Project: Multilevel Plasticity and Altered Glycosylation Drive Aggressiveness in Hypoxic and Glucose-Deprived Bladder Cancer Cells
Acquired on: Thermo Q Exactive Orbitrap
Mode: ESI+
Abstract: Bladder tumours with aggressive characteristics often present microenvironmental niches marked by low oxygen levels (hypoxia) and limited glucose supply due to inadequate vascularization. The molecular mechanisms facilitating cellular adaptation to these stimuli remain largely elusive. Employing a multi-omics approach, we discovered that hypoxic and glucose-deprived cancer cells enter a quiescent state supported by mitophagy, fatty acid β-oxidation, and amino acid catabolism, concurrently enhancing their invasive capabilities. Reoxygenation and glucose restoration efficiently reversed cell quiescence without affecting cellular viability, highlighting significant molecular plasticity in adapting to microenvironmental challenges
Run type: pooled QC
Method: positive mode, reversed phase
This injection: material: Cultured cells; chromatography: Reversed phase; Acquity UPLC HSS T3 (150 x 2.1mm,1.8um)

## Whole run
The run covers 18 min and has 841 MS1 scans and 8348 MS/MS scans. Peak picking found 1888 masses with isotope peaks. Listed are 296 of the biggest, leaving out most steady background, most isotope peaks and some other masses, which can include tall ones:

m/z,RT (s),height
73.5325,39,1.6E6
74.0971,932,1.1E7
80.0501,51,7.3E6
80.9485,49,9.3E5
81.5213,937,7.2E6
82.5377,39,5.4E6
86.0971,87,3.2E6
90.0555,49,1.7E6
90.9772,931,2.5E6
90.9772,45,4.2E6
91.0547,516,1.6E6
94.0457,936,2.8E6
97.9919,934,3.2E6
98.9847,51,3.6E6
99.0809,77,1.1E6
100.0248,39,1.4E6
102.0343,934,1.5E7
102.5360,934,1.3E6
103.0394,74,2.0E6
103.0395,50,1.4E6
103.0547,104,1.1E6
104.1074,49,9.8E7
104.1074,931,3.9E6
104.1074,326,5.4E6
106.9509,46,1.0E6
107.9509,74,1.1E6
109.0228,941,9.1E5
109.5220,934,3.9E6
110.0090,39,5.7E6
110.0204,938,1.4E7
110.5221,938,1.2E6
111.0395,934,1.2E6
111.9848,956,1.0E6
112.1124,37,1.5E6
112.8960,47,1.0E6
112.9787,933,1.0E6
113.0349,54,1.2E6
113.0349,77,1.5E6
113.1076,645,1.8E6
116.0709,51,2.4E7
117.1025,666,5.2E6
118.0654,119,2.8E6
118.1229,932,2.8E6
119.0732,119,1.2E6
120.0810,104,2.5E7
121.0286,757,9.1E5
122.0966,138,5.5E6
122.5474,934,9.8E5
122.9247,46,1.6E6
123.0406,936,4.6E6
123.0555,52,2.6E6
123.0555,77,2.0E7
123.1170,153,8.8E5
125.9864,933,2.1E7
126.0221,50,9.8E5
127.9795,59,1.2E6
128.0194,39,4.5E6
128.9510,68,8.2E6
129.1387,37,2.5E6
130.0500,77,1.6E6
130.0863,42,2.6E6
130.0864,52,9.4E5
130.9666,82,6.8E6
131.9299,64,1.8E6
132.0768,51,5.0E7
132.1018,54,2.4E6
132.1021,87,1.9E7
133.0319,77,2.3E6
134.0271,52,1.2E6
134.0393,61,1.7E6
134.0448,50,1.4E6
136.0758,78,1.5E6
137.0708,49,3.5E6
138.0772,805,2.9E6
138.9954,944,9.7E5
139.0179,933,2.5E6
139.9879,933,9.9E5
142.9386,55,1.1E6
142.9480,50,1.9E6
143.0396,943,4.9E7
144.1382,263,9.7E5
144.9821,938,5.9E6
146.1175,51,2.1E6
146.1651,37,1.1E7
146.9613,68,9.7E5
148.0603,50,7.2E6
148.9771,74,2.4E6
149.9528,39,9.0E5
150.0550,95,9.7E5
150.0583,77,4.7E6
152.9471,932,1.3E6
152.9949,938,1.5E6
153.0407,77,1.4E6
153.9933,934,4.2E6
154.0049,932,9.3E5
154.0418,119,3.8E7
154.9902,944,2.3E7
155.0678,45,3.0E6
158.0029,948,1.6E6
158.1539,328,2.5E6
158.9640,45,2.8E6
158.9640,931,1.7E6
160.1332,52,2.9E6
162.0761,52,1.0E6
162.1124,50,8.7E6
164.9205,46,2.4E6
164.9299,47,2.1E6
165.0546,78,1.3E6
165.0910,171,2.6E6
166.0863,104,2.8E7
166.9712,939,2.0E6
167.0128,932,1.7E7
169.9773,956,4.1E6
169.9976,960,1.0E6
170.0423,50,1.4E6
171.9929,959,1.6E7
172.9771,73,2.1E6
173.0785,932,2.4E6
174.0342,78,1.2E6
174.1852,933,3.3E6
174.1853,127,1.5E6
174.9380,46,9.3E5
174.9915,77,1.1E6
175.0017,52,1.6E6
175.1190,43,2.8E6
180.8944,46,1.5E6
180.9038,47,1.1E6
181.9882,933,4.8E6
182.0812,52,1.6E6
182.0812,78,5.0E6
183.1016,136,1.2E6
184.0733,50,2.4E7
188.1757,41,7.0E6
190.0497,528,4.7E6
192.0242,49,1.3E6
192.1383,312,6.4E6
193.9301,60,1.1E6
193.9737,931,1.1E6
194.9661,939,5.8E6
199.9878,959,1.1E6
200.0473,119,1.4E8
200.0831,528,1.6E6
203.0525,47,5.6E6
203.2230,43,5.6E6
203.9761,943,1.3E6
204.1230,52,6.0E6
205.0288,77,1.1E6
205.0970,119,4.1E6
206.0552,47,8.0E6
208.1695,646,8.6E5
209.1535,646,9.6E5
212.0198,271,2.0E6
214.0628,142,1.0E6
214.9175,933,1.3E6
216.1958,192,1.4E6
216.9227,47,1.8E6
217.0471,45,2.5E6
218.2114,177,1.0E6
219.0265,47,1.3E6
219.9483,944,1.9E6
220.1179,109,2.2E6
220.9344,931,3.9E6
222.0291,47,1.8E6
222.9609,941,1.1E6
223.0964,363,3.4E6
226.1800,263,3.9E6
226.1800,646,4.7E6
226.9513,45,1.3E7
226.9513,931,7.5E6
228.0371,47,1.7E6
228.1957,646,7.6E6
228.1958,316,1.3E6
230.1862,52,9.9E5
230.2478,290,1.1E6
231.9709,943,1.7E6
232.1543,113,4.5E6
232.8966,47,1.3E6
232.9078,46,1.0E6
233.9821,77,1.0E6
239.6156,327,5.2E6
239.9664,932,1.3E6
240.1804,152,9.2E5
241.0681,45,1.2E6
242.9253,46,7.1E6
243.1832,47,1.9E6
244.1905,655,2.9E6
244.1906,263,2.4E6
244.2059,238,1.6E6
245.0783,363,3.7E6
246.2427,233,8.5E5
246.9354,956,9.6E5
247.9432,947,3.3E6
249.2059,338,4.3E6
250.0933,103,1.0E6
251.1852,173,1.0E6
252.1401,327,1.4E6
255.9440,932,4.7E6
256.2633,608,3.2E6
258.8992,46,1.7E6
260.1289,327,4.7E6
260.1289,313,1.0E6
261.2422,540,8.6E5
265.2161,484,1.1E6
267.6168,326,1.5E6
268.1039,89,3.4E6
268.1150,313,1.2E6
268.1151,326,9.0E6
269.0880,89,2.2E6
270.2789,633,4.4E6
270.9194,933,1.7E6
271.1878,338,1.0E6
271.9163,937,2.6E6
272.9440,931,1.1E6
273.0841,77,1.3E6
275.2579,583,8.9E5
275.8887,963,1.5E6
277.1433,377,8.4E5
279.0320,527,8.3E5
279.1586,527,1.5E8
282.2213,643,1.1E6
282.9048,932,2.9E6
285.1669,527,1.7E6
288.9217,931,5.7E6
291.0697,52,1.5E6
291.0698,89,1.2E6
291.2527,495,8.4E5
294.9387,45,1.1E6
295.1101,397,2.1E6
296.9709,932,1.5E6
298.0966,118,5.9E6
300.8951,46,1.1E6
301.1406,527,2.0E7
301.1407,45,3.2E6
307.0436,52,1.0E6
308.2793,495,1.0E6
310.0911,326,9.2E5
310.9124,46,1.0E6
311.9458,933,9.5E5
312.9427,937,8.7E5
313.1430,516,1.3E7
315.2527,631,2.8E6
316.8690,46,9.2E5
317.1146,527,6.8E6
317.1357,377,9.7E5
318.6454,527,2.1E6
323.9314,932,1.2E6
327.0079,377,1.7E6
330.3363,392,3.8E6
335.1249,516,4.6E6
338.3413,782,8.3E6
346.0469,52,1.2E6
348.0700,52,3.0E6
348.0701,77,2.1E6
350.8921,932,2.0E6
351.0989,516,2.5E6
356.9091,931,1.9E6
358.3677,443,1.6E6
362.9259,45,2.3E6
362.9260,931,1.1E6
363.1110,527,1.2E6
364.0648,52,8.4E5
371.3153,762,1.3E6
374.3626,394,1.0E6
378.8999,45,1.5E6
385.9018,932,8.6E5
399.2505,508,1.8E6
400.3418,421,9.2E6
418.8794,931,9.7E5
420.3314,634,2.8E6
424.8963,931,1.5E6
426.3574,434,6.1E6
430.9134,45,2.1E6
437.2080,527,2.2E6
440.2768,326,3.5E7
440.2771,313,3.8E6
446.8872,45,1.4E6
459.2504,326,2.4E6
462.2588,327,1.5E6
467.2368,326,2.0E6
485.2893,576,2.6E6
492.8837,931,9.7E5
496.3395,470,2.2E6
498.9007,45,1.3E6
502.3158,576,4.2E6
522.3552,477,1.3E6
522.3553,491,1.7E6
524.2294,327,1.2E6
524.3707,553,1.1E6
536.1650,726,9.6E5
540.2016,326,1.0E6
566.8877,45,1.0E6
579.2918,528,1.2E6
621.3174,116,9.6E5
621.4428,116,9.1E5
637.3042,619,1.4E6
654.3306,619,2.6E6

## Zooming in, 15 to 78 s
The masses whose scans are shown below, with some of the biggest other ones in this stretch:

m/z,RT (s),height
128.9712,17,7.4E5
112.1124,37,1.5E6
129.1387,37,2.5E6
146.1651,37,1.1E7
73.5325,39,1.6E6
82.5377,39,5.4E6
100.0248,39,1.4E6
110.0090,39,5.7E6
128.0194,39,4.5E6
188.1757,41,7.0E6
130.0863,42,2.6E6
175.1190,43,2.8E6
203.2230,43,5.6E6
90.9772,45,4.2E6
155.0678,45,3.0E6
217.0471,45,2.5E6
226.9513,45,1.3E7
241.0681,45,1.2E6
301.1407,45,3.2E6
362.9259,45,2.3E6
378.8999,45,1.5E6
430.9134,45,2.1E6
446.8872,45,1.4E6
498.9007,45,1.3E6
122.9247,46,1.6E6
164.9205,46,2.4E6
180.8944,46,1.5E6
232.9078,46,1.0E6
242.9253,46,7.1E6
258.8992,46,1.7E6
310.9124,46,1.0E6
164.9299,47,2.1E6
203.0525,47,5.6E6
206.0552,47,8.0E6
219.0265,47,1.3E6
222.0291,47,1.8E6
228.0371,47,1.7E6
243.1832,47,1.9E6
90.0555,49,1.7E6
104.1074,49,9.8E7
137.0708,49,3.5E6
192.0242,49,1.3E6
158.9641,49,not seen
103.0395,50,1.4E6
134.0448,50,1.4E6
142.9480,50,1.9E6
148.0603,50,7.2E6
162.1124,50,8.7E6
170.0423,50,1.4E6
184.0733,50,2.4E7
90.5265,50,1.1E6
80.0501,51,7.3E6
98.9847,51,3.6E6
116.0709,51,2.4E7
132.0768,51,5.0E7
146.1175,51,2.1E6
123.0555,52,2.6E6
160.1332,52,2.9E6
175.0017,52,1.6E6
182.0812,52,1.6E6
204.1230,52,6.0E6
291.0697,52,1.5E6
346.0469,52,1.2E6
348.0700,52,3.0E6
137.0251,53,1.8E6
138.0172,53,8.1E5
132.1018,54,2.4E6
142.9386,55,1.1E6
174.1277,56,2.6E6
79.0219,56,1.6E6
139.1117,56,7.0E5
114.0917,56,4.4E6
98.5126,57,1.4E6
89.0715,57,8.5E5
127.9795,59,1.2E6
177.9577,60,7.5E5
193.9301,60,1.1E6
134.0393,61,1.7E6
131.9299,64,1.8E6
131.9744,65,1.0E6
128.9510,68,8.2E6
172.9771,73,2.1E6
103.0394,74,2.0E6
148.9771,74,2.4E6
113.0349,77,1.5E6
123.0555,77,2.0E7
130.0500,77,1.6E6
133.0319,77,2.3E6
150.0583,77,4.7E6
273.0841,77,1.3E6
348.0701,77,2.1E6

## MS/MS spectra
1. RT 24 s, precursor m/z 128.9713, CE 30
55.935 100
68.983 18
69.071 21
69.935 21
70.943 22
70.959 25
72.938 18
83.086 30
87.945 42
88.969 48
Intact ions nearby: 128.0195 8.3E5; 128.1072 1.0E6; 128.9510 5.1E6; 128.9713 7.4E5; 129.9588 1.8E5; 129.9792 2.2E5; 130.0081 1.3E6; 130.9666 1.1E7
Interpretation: Formula: undetermined. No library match. The spectrum may be mixed.

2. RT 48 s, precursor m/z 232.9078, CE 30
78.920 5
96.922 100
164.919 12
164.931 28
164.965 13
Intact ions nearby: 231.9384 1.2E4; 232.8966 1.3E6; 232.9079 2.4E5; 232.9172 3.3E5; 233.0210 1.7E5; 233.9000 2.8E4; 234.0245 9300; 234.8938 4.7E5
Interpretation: Likely inorganic or metal-containing ion. The spectrum may be mixed.

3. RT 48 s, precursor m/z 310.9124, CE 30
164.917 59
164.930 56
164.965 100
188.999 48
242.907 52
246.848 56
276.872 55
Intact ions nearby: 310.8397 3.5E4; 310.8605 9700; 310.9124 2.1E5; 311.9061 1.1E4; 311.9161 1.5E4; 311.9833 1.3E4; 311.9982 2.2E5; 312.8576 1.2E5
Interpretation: Likely inorganic or metal-containing ion.

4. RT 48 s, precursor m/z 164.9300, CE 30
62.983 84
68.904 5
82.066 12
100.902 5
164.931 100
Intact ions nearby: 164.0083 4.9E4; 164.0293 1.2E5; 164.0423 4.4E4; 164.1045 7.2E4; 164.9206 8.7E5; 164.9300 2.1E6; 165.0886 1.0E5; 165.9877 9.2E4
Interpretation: Likely inorganic or metal-containing ion.

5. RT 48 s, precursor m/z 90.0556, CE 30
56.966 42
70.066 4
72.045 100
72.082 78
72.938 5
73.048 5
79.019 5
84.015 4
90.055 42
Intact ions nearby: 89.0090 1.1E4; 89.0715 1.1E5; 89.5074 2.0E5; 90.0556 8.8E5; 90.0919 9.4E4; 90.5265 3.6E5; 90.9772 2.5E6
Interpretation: Mass differences fit H2O to 72.045. Small ions: 72.045 C3H6NO+. Formula: undetermined. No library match.

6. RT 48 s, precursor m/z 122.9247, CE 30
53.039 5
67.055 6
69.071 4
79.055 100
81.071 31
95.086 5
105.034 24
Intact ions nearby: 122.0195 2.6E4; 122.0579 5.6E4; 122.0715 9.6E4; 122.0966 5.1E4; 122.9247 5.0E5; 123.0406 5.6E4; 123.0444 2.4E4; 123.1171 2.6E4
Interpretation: Formula: undetermined. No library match.

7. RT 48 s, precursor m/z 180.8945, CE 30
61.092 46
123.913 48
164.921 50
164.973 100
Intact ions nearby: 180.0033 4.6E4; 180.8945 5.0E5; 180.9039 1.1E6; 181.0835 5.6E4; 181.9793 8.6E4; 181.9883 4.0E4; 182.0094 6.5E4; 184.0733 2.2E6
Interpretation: Likely inorganic or metal-containing ion. The spectrum may be mixed.

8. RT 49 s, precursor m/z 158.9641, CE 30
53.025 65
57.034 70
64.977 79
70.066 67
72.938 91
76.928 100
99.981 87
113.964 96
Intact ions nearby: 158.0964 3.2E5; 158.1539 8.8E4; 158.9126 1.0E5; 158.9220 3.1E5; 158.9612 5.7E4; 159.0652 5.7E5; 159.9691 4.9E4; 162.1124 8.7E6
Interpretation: Likely salt cluster ion. The spectrum may be mixed.

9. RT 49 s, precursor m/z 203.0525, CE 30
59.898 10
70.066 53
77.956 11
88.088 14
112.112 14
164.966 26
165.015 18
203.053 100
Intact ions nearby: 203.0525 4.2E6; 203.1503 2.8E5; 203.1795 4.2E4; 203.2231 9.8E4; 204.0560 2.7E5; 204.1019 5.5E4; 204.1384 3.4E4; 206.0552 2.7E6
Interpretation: Formula: undetermined. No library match.

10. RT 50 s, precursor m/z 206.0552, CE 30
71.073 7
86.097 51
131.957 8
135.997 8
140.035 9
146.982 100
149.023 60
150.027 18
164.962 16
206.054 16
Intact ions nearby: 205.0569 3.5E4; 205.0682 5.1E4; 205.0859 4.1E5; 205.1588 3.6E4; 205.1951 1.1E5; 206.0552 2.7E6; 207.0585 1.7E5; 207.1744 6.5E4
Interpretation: Likely Phosphocholine, C[N+](C)(C)CCOP(=O)([O-])O (C5H14NO4P, [M+Na]+).
Ranked candidates for C5H14NO4P [M+Na]+: Phosphocholine, C[N+](C)(C)CCOP(=O)([O-])O (0.76); none of these (0.24)
Annotated peaks: 206.054: precursor; 146.982: C2H5NaO4P+ (C3H9N lost); 86.097: C5H12N+ (H2NaO4P lost)

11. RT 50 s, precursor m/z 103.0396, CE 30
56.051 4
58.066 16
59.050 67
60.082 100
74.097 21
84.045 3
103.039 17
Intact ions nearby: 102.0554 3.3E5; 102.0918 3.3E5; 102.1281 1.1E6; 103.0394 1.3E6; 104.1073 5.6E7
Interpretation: Ion C4H7O3+, likely [M+H]+ of C4H6O3; structure open.

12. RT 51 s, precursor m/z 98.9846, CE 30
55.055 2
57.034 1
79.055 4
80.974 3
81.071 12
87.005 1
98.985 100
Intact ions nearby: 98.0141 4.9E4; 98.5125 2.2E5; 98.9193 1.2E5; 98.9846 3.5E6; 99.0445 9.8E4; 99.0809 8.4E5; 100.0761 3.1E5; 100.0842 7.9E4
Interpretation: Mass differences fit H2O to 80.974. Formula: undetermined. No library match.

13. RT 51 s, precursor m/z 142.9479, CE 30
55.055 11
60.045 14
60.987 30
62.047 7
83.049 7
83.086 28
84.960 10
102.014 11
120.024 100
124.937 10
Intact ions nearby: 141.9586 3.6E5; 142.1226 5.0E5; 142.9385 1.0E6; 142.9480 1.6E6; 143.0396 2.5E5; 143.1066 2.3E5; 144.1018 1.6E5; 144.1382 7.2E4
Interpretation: Formula: undetermined. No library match. The spectrum may be mixed.

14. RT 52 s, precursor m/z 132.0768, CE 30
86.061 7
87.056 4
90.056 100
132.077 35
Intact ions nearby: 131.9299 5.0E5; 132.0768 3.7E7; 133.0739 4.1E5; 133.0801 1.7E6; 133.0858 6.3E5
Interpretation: Likely Creatine, CN(CC(=O)O)C(=N)N (C4H9N3O2, [M+H]+). Likely class: Carboxylic acids and derivatives.
Ranked candidates for C4H9N3O2 [M+H]+: Creatine, CN(CC(=O)O)C(=N)N (0.88); none of these (0.12)
Annotated peaks: 132.077: precursor; 90.056: C3H8NO2+ (CH2N2 lost)

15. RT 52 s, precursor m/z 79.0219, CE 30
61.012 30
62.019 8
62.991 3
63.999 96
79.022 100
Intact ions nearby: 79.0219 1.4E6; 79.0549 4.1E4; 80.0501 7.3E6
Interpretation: Tentative composition C2H7OS+.
Ranked candidates for C2H6OS [M+H]+: Dimethyl sulfoxide, C[S+](C)[O-] (0.41); 2-Mercaptoethanol, OCCS (0.04); none of these (0.55)
Annotated peaks: 79.022: precursor; 61.012: C2H5S+ (H2O lost)

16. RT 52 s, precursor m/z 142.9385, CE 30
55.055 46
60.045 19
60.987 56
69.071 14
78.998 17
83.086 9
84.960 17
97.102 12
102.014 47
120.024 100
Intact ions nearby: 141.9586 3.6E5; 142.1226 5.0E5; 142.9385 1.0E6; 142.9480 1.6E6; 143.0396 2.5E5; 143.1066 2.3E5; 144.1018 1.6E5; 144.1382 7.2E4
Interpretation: Formula: undetermined. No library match. The spectrum may be mixed.

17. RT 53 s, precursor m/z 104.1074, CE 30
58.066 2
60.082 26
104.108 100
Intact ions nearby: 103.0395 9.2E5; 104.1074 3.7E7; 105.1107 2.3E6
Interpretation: Likely Choline, C[N+](C)(C)CCO (C5H14NO, [M]+). Likely class: Organonitrogen compounds.
Ranked candidates for C5H14NO [M]+: Choline, C[N+](C)(C)CCO (0.83); none of these (0.17)
Annotated peaks: 104.108: precursor; 60.082: C3H10N+ protonated trimethylamine; 58.066: C3H8N+ dimethyliminium

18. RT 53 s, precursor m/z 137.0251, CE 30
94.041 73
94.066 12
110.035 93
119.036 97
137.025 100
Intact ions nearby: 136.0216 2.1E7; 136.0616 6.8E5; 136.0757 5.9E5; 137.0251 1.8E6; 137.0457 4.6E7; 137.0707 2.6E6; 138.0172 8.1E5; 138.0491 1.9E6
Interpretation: Tentative composition C7H6NS+. What was isolated is the M+1 isotope of that ion. The spectrum may be mixed.

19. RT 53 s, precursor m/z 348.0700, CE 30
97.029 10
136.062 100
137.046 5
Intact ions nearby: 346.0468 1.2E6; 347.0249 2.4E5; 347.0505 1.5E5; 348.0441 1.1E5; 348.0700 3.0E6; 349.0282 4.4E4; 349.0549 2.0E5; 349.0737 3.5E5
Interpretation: Likely adenosine 5'-monophosphate, Nc1ncnc2c1ncn2C1OC(COP(=O)(O)O)C(O)C1O (C10H14N5O7P, [M+H]+). Likely class: Purine nucleotides.
Ranked candidates for C10H14N5O7P [M+H]+: adenosine 5'-monophosphate, Nc1ncnc2c1ncn2C1OC(COP(=O)(O)O)C(O)C1O (0.79); 2'-Adenylic acid, Nc1ncnc2c1ncn2C1OC(CO)C(O)C1OP(=O)(O)O (0.05); 3'-AMP, Nc1ncnc2c1ncn2C1OC(CO)C(OP(=O)(O)O)C1O (0.04); 7-(5-O-phosphono-ribofuranosyl)-7H-purin-2-amine, N=c1nc2ncn(C3OC(COP(=O)(O)O)C(O)C3O)c2c[nH]1 (0.03); none of these (0.09)
Annotated peaks: 137.046: C5H5N4O+; 97.029: C5H5O2+

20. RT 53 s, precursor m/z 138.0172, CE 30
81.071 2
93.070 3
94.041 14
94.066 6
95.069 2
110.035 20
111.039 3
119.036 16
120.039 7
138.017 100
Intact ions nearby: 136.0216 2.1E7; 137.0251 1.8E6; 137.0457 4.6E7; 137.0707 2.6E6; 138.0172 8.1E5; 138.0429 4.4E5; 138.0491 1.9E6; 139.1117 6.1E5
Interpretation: Formula: undetermined. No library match. The spectrum may be mixed.

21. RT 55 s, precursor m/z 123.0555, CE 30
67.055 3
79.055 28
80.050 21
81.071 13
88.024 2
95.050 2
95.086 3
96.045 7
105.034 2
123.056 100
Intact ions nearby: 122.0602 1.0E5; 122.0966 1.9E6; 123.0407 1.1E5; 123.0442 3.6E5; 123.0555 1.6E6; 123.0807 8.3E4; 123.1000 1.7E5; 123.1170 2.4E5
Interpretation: [M+H]+ of C6H6N2O: Nicotinamide, NC(=O)c1cccnc1.

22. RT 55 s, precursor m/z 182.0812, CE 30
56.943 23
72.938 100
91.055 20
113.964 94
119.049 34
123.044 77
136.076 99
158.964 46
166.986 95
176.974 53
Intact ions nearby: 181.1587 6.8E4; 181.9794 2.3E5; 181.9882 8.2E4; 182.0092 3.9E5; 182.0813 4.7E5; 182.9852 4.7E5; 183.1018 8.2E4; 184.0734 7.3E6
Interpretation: Composition C9H12NO3+; not identified further. The spectrum may be mixed.

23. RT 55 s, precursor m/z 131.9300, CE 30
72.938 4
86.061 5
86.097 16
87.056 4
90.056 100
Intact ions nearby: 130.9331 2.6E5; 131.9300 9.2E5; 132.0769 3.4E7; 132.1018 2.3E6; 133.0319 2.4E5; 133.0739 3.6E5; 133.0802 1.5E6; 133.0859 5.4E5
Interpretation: Formula: undetermined. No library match. The spectrum may be mixed.

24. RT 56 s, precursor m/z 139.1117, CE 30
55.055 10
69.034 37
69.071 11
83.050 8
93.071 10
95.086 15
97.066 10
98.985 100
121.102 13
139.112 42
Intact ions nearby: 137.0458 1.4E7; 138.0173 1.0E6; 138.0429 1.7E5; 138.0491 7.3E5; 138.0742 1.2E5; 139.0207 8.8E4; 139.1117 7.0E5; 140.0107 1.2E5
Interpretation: Ion C9H15O+, likely [M+H]+ of C9H14O; structure open.

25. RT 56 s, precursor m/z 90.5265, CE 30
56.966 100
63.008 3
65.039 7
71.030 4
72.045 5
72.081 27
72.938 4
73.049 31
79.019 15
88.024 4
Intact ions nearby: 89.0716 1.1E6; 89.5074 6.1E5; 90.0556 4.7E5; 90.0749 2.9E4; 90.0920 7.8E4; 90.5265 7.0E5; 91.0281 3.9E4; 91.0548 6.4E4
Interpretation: Formula: undetermined. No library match. The spectrum may be mixed.

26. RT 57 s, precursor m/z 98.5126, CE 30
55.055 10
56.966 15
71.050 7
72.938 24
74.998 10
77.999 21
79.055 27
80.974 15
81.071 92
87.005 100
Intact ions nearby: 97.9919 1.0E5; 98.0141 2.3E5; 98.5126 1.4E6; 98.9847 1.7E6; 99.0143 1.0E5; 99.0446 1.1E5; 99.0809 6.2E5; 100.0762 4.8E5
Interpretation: Formula: undetermined. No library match. The spectrum may be mixed.

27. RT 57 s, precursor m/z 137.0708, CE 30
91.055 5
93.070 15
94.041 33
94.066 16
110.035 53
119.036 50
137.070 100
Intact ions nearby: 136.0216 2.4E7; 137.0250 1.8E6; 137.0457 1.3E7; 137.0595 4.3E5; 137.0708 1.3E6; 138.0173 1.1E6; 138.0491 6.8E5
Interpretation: Composition C7H9N2O+; not identified further. The spectrum may be mixed.

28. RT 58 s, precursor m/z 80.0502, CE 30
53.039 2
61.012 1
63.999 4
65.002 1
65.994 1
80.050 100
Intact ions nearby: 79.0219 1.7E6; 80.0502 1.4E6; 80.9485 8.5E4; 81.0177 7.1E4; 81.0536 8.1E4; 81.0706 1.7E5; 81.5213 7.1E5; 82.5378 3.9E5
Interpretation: Mass differences fit HCN to 53.039. Small ions: 53.039 C4H5+. Formula: undetermined. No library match.

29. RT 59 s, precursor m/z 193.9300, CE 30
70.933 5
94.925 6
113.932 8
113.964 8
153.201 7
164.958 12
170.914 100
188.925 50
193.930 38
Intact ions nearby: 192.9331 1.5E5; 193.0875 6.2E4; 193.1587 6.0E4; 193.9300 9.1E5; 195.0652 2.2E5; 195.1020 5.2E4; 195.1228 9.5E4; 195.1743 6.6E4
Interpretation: Likely inorganic or metal-containing ion.

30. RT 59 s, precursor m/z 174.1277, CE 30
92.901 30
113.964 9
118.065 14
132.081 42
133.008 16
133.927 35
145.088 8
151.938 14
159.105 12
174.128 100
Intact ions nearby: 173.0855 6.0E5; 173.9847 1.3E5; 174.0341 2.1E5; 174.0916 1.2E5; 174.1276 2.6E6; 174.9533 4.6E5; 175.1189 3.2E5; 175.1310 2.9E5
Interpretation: Likely 2,2,4-Trimethyl-1,2-dihydroquinoline, CC1=CC(C)(C)Nc2ccccc21 (C12H15N, [M+H]+).

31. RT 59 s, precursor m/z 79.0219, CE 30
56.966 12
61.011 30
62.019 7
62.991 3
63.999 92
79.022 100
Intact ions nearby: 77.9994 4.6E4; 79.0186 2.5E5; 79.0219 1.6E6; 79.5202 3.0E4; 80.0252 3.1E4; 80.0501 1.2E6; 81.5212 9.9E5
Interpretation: Tentative composition C2H7OS+.
Ranked candidates for C2H6OS [M+H]+: Dimethyl sulfoxide, C[S+](C)[O-] (0.41); 2-Mercaptoethanol, OCCS (0.04); none of these (0.55)
Annotated peaks: 79.022: precursor; 61.011: C2H5S+ (H2O lost)

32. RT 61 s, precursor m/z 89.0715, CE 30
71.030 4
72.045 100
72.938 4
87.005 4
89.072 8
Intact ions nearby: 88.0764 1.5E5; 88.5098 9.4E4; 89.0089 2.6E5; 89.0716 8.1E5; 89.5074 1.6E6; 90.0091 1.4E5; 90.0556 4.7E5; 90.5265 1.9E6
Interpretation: Ion C3H9N2O+, likely [M+H]+ of C3H8N2O; structure open. The spectrum may be mixed.
Ranked candidates for C3H8N2O [M+H]+: 1,1-Dimethylurea, CN(C)C(N)=O (0.07); beta-alaninamide, NCCC(N)=O (0.07); none of these (0.86)
Annotated peaks: 89.072: precursor; 72.045: C3H6NO+ (NH3 lost)

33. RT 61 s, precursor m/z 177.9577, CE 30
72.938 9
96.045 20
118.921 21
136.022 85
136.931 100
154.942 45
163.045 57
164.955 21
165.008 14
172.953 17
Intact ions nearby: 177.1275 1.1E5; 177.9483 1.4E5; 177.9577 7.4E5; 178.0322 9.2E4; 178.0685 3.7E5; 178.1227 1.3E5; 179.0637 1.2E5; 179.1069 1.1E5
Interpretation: Formula: undetermined. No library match. The spectrum may be mixed.

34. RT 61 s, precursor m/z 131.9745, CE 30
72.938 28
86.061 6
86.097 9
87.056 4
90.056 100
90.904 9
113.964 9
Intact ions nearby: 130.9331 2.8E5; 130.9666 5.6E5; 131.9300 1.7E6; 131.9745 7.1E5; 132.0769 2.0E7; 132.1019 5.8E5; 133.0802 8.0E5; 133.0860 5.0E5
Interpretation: Probably not a sample metabolite as such: iron adduct ion, FeC2H6NO2+. The spectrum may be mixed.

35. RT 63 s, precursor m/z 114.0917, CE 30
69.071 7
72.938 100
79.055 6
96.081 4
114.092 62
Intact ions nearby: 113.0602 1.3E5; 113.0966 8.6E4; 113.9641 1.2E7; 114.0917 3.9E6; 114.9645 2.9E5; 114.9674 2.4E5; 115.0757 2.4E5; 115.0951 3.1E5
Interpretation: Tentative composition C6H12NO+. Much of the strong signal is not assigned to this ion. The spectrum may be mixed.

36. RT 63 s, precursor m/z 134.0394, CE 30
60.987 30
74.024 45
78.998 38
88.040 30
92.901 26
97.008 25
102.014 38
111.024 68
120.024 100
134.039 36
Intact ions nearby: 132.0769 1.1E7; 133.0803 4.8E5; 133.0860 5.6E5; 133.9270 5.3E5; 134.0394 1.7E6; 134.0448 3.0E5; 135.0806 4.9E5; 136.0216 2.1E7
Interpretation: Mass differences fit CH4O to 102.014. Formula: undetermined. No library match.

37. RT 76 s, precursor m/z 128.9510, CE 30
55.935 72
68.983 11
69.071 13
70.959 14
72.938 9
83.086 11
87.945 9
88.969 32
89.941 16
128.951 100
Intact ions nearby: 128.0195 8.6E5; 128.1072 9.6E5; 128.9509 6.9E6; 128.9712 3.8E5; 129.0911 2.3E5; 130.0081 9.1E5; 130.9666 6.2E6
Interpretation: Probably not a sample metabolite as such: iron adduct ion, FeC2H3NO2+. This scan alone may not settle the call.

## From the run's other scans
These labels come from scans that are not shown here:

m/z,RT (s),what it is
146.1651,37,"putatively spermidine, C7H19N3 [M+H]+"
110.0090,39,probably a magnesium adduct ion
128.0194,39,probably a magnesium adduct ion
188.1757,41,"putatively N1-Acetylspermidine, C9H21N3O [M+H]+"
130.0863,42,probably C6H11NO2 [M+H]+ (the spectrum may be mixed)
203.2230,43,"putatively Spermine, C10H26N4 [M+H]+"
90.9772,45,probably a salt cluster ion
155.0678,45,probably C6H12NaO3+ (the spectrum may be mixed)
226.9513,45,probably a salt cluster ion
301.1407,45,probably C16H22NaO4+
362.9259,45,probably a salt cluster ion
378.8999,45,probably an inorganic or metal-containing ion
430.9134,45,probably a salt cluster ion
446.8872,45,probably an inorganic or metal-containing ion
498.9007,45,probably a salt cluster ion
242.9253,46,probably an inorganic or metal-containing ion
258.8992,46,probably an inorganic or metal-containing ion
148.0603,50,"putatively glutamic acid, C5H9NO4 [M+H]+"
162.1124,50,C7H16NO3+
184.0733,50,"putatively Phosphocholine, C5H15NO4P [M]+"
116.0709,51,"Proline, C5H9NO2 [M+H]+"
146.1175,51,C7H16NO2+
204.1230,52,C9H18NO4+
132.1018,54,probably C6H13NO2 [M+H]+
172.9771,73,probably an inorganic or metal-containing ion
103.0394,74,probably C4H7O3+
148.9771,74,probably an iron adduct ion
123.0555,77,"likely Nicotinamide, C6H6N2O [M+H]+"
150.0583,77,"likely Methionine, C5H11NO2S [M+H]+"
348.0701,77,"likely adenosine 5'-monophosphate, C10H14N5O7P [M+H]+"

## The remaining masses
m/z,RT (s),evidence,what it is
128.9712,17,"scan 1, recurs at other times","unknown (perhaps background, or a peak's tail)"
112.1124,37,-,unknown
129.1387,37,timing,probably [M+H-NH3]+ of the molecule that gives 146.1651 (putatively spermidine)
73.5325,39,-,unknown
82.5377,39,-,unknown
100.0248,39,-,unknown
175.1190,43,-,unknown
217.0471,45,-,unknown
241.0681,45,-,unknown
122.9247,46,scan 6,unknown
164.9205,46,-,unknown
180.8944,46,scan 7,probably an inorganic or metal-containing ion
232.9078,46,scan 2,probably an inorganic or metal-containing ion
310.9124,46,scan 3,probably an inorganic or metal-containing ion
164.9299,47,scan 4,probably an inorganic or metal-containing ion
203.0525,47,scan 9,unknown
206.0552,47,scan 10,"likely Phosphocholine, C5H14NO4P [M+Na]+"
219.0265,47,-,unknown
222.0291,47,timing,probably [M+K]+ of the molecule that gives 206.0552 (likely Phosphocholine)
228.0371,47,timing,probably [M+2Na-H]+ of the molecule that gives 206.0552 (likely Phosphocholine)
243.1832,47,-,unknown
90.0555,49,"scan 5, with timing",probably an in-source fragment of the molecule that gives 132.0768 (likely Creatine)
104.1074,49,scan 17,"likely Choline, C5H14NO [M]+"
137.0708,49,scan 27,probably C7H9N2O+ (the spectrum may be mixed)
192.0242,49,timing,probably [M+2Na-H]+ of the molecule that gives 148.0603 (putatively glutamic acid)
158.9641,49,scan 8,"probably a salt cluster ion (not in the survey scan, so doubtful)"
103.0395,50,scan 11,probably C4H6O3 [M+H]+
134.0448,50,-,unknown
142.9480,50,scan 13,unknown
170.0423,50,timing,probably [M+Na]+ of the molecule that gives 148.0603 (putatively glutamic acid)
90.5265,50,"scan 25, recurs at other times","unknown (perhaps background, or a peak's tail)"
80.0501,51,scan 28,unknown
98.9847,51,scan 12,unknown
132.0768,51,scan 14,"likely Creatine, C4H9N3O2 [M+H]+"
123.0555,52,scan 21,"likely Nicotinamide, C6H6N2O [M+H]+"
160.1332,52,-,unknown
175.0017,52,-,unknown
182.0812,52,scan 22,probably C9H12NO3+ (the spectrum may be mixed)
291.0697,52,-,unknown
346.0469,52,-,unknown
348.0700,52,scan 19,"likely adenosine 5'-monophosphate, C10H14N5O7P [M+H]+"
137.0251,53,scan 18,perhaps an isotope peak of C7H6NS+
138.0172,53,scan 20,unknown
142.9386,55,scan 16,unknown
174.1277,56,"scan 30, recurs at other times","likely 2,2,4-Trimethyl-1,2-dihydroquinoline, C12H15N [M+H]+, usually a lab contaminant (perhaps background, or a peak's tail)"
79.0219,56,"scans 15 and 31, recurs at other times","tentatively C2H7OS+ (perhaps background, or a peak's tail)"
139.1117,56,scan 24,probably C9H14O [M+H]+
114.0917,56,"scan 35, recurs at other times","tentatively C6H12NO+ (the spectrum may be mixed) (perhaps background, or a peak's tail)"
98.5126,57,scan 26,unknown
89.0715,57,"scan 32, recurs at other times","probably C3H8N2O [M+H]+ (the spectrum may be mixed) (perhaps background, or a peak's tail)"
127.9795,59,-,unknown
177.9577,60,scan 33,unknown
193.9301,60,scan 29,probably an inorganic or metal-containing ion
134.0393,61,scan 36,unknown
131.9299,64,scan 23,unknown
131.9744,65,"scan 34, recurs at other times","probably an iron adduct ion (perhaps background, or a peak's tail)"
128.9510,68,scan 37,probably an iron adduct ion
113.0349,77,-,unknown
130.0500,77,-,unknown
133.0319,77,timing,probably [M+H-NH3]+ of the molecule that gives 150.0583 (likely Methionine)
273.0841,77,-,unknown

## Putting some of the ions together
- At 37 s, 2 masses probably come from one molecule, putatively spermidine (C7H19N3): 146.1651 [M+H]+ and 129.1387 [M+H-NH3]+.
- At 47 s, 3 masses probably come from one molecule, likely Phosphocholine (C5H14NO4P): 206.0552 [M+Na]+, 222.0291 [M+K]+ and 228.0371 [M+2Na-H]+.
- At 50 s, 3 masses probably come from one molecule, putatively glutamic acid (C5H9NO4): 148.0603 [M+H]+, 170.0423 [M+Na]+ and 192.0242 [M+2Na-H]+.
- At 51 s, 2 masses probably come from one molecule, likely Creatine (C4H9N3O2): 132.0768 [M+H]+ and 90.0555 fragment.
- At 77 s, 2 masses probably come from one molecule, likely Methionine (C5H11NO2S): 150.0583 [M+H]+ and 133.0319 [M+H-NH3]+.